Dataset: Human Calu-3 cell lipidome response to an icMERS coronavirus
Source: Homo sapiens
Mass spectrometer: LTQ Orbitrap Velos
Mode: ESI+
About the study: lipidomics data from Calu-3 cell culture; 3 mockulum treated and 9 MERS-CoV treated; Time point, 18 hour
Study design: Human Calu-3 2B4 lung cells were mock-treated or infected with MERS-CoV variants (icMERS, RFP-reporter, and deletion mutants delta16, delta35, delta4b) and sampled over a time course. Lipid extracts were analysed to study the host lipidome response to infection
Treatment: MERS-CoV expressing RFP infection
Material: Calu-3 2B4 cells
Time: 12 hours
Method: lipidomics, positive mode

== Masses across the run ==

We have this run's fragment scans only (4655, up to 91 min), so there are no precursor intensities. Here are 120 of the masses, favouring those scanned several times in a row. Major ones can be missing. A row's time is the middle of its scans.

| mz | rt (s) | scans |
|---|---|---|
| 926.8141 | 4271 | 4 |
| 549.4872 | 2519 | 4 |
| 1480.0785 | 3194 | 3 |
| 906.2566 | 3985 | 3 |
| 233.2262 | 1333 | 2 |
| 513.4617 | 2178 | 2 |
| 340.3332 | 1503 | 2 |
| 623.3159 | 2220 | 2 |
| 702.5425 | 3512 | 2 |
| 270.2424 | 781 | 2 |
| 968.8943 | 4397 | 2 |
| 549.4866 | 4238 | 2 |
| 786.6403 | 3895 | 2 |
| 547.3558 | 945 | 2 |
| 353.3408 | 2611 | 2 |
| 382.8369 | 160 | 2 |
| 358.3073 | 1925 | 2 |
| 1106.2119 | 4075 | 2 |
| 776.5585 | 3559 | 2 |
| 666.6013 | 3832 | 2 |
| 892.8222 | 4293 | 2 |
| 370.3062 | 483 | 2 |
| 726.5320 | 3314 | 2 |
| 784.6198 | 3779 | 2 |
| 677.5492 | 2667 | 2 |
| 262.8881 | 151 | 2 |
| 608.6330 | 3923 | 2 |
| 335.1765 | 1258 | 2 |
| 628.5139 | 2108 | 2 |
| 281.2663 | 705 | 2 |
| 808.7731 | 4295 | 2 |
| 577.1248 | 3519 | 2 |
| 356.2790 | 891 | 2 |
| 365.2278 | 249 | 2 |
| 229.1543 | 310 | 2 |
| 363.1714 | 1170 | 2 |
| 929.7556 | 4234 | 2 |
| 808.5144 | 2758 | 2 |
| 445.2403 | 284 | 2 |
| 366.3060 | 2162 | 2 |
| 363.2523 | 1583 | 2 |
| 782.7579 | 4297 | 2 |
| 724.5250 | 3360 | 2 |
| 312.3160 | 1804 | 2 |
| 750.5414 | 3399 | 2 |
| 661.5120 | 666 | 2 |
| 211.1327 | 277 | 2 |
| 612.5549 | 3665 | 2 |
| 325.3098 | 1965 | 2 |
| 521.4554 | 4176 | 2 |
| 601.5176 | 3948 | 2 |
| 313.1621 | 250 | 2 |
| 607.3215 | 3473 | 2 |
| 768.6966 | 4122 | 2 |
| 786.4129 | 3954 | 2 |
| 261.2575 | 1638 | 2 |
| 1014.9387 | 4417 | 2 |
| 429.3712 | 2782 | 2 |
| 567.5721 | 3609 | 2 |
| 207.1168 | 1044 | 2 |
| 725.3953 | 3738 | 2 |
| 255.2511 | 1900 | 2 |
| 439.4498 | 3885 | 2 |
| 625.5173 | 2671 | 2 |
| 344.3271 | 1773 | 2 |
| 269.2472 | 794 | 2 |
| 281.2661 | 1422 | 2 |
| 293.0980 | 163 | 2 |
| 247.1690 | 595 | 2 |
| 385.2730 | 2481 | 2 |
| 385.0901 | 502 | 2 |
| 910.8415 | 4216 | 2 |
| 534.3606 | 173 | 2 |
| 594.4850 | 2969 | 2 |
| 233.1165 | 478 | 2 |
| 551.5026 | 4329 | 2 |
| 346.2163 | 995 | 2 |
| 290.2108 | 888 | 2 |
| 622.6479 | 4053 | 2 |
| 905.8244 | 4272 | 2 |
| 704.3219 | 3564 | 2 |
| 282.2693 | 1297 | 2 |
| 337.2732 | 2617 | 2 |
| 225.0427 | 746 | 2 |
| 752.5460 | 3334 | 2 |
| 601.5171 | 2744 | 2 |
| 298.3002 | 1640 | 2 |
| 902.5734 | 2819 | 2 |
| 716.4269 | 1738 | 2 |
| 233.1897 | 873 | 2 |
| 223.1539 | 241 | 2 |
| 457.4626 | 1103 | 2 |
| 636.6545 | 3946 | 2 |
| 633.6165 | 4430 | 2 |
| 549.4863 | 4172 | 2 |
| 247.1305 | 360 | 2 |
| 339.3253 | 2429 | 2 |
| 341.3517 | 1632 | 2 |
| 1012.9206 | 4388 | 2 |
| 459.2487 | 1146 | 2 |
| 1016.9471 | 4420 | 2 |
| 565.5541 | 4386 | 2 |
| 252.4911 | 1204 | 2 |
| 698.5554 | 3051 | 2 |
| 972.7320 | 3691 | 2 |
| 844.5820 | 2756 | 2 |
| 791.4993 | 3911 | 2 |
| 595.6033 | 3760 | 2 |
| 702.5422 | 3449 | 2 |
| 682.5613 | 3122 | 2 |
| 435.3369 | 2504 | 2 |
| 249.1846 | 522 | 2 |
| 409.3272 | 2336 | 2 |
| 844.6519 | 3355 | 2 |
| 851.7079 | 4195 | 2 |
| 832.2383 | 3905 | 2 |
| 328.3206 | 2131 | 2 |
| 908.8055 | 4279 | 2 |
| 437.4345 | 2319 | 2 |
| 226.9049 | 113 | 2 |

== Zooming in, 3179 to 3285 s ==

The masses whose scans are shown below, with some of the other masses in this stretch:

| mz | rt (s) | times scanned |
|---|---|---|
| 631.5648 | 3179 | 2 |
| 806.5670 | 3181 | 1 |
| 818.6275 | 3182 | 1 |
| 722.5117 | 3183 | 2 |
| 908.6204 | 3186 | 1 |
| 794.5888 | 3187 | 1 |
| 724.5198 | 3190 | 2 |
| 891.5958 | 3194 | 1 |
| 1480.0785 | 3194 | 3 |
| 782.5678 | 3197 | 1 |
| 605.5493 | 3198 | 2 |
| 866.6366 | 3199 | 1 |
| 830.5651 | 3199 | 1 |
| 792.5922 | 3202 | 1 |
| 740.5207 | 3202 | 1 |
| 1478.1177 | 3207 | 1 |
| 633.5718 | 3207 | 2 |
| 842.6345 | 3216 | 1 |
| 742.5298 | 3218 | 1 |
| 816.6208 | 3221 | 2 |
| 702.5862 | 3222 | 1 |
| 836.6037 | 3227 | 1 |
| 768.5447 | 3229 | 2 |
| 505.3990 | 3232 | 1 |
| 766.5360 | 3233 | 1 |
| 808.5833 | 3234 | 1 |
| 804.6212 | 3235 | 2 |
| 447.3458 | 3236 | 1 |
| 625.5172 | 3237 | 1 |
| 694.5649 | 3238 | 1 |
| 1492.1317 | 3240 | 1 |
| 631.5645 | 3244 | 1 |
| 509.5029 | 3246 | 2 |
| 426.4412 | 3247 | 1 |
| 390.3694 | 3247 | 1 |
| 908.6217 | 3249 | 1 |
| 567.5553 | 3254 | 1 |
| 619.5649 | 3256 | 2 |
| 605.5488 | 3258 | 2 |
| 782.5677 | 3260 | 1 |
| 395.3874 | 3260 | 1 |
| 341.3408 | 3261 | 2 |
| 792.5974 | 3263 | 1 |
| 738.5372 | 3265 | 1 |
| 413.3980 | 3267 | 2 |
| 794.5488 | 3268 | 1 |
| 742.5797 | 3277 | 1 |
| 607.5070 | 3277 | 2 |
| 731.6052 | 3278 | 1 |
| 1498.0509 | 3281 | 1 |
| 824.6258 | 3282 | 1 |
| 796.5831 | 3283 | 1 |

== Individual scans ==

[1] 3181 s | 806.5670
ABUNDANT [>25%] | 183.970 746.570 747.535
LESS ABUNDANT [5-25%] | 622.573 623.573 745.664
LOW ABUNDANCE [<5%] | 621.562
The ion is C46H81NO8P+. A better scan would help confirm this.

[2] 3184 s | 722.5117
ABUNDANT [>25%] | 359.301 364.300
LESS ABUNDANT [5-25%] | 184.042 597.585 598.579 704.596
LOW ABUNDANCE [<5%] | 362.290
The ion is C41H73NO7P+. Class: Glycerophospholipids. A better scan would help confirm this.
Fragment ions:
  364.300 C26H38N+

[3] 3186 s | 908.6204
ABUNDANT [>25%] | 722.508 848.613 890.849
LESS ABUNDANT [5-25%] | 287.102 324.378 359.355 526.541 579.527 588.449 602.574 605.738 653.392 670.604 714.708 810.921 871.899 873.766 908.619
Best ion formula, uncertain: C47H91NO13P+. This ion alone may not settle the call.
Fragment ions:
  908.619 C47H91NO13P+ (precursor)
  602.574 C36H76NO5+
  588.449 C32H62NO8+

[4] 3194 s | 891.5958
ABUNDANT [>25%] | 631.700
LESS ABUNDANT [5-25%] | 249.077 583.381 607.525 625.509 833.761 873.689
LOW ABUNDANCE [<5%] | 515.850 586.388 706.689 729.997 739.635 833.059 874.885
Best ion formula, uncertain: C47H88O13P+. A better scan would help confirm this. Much of the strong signal is not assigned to this ion.

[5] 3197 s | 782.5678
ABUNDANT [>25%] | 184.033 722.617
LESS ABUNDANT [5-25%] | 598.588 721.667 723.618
Best ion formula, uncertain: C44H81NO8P+.

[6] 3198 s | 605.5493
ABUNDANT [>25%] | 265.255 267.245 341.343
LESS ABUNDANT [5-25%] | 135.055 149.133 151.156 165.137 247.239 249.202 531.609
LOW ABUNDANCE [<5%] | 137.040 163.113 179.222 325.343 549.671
Best ion formula, uncertain: C39H73O4+.

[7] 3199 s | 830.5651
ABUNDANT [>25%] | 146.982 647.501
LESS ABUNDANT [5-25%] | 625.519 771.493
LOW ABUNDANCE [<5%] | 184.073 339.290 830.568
C46H82NNaO8P+; most likely C46H82NO8P as [M+Na]+. No structure assigned. Class: Glycerophospholipids.
Fragment ions:
  830.568 C46H82NNaO8P+ (precursor)
  771.493 C43H73NaO8P+ (loss of C3H9N)
  146.982 C2H5NaO4P+

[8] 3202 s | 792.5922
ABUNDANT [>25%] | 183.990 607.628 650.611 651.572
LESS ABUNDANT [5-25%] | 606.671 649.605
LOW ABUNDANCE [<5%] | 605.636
Best ion formula, uncertain: C46H83NO7P+. A better scan would help confirm this.

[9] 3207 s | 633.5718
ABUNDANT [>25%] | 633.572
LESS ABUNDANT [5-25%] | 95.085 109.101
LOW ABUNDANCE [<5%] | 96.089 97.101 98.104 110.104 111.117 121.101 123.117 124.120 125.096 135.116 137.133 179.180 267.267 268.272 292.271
Fragments with one fitting formula: 137.133 C10H17+, 135.116 C10H15+, 123.117 C9H15+, 121.101 C9H13+, 111.117 C8H15+, 109.101 C8H13+, 97.101 C7H13+, 95.085 C7H11+. Ranked ion formulas (unconfirmed): C43H73N2O+, score 0.09.

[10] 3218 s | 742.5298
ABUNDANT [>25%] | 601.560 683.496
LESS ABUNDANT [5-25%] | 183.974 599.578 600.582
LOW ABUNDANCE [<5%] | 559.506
Best ion formula, uncertain: C41H75NO8P+. The selected precursor is its M+2 isotope peak.

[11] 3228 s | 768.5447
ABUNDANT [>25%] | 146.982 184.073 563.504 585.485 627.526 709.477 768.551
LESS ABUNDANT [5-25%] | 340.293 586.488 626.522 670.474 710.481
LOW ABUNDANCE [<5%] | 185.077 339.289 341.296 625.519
Best ion formula, uncertain: C43H77NO8P+. The selected precursor is its M+2 isotope peak.

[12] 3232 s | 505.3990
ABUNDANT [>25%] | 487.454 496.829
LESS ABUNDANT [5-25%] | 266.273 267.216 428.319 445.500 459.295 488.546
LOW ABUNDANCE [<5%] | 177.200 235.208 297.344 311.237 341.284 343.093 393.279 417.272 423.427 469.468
Best ion formula, uncertain: C30H53N2O4+. A better scan would help confirm this. Much of the strong signal is not assigned to this ion.

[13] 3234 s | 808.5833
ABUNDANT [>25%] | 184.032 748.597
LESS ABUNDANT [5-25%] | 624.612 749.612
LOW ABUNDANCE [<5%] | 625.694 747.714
C46H83NO8P+; most likely C46H82NO8P as [M+H]+. No structure assigned.

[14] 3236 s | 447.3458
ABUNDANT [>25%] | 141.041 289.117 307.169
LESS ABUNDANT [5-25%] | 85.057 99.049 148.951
Best ion formula, uncertain: C28H47O4+. A better scan would help confirm this. Much of the strong signal is not assigned to this ion.

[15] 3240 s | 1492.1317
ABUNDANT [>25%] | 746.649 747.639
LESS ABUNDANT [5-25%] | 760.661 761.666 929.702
Best ion formula, uncertain: C82H161N2O16P2+. This ion alone may not settle the call. Much of the strong signal is not assigned to this ion.

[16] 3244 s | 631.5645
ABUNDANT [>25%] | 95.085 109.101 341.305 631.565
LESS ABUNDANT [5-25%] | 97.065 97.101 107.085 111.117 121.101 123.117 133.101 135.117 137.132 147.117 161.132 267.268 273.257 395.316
C41H75O4+; most likely C41H76O5 as [M+H-H2O]+. No structure assigned. Class: Glycerolipids.
Fragment ions:
  631.565 C41H75O4+ (precursor)
  395.316 C24H43O4+
  341.305 C21H41O3+
  273.257 C20H33+
  267.268 C18H35O+
  161.132 C12H17+
  147.117 C11H15+
  137.132 C10H17+
  135.117 C10H15+
  133.101 C10H13+
  123.117 C9H15+
  121.101 C9H13+
  111.117 C8H15+
  109.101 C8H13+
  107.085 C8H11+
  97.101 C7H13+
  97.065 C6H9O+
  95.085 C7H11+

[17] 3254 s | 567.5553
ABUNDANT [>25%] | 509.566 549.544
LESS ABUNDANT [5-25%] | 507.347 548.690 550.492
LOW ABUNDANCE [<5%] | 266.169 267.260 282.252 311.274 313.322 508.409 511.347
Likely inorganic or metal-containing ion. A better scan would help confirm this.

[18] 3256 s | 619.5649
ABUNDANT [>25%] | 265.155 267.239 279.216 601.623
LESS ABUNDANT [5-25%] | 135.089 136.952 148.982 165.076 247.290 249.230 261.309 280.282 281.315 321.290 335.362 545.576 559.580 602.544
Best ion formula, uncertain: C40H75O4+. A better scan would help confirm this. Much of the strong signal is not assigned to this ion.

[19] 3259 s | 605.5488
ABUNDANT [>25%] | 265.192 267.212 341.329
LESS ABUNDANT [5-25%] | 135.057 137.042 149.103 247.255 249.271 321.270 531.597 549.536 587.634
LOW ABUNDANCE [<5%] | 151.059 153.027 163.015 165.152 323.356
The ion is C39H73O4+. A better scan would help confirm this. Much of the strong signal is not assigned to this ion.

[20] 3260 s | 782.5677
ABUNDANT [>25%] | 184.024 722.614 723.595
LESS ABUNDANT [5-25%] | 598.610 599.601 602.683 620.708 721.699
[M+H]+ of PC 36:4, C44H80NO8P.

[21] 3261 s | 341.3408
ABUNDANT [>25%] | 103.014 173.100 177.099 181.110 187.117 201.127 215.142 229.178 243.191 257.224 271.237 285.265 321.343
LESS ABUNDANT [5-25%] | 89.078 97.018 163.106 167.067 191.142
Best ion formula, uncertain: C22H45O2+. Much of the strong signal is not assigned to this ion.

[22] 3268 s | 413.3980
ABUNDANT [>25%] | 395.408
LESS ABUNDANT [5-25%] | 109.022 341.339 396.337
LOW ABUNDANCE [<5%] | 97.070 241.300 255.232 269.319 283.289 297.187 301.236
Best ion formula, uncertain: C26H53O3+. A better scan would help confirm this. Much of the strong signal is not assigned to this ion.

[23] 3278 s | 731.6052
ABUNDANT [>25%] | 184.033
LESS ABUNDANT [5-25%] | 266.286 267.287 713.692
The ion is C41H84N2O6P+. A better scan would help confirm this. Much of the strong signal is not assigned to this ion.

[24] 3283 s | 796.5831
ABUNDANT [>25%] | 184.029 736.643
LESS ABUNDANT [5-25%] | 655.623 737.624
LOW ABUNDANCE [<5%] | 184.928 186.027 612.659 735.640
Best ion formula, uncertain: C45H83NO8P+. Class: Glycerophospholipids. A better scan would help confirm this.
Fragment ions:
  184.029 C8H9O3P+•

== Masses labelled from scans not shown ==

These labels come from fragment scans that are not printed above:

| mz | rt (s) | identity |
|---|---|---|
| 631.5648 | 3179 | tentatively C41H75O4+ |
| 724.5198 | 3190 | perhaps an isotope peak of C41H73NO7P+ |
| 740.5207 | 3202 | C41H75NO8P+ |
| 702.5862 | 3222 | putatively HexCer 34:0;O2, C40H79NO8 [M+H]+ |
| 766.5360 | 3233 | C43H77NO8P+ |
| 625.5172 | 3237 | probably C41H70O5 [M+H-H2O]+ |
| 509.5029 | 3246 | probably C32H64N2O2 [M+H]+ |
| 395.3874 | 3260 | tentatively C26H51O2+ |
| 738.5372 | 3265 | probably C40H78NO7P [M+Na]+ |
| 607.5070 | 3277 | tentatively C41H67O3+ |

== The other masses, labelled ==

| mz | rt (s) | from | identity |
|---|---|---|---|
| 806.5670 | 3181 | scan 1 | probably C46H81NO8P+ |
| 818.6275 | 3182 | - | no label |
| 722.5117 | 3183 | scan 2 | probably C41H73NO7P+ |
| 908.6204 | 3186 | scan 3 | tentatively C47H91NO13P+ |
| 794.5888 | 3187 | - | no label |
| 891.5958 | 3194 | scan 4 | tentatively C47H88O13P+ (the spectrum may be mixed) |
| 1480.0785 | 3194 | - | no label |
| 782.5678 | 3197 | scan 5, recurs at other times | tentatively C44H81NO8P+ (perhaps background, or a peak's tail) |
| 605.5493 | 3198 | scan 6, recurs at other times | tentatively C39H73O4+ (perhaps background, or a peak's tail) |
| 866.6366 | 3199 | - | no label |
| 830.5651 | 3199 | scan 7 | probably C46H82NO8P [M+Na]+ |
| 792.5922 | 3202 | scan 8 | tentatively C46H83NO7P+ |
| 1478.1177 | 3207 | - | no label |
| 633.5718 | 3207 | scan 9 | no label |
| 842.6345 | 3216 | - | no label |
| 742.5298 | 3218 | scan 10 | perhaps an isotope peak of C41H75NO8P+ |
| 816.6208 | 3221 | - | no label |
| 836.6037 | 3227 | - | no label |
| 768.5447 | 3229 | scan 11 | perhaps an isotope peak of C43H77NO8P+ |
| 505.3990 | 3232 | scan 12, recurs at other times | tentatively C30H53N2O4+ (the spectrum may be mixed) (perhaps background, or a peak's tail) |
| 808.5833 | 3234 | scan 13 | probably C46H82NO8P [M+H]+ |
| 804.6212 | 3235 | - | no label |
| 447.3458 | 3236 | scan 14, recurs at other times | tentatively C28H47O4+ (the spectrum may be mixed) (perhaps background, or a peak's tail) |
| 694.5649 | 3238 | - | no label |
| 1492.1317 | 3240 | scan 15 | tentatively C82H161N2O16P2+ (the spectrum may be mixed) |
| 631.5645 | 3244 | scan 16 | probably C41H76O5 [M+H-H2O]+ |
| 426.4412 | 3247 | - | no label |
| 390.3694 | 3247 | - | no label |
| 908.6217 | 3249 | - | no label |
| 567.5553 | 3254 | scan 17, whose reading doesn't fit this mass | no label |
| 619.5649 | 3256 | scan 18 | tentatively C40H75O4+ (the spectrum may be mixed) |
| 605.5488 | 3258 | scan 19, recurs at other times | probably C39H73O4+ (the spectrum may be mixed) (perhaps background, or a peak's tail) |
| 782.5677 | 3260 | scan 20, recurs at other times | likely PC 36:4, C44H80NO8P [M+H]+ (perhaps background, or a peak's tail) |
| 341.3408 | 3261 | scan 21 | tentatively C22H45O2+ (the spectrum may be mixed) |
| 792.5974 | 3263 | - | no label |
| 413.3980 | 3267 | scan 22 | tentatively C26H53O3+ (the spectrum may be mixed) |
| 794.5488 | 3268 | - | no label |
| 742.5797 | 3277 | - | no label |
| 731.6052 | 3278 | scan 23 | probably C41H84N2O6P+ (the spectrum may be mixed) |
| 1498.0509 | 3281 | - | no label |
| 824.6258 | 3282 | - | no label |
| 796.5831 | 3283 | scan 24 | tentatively C45H83NO8P+ |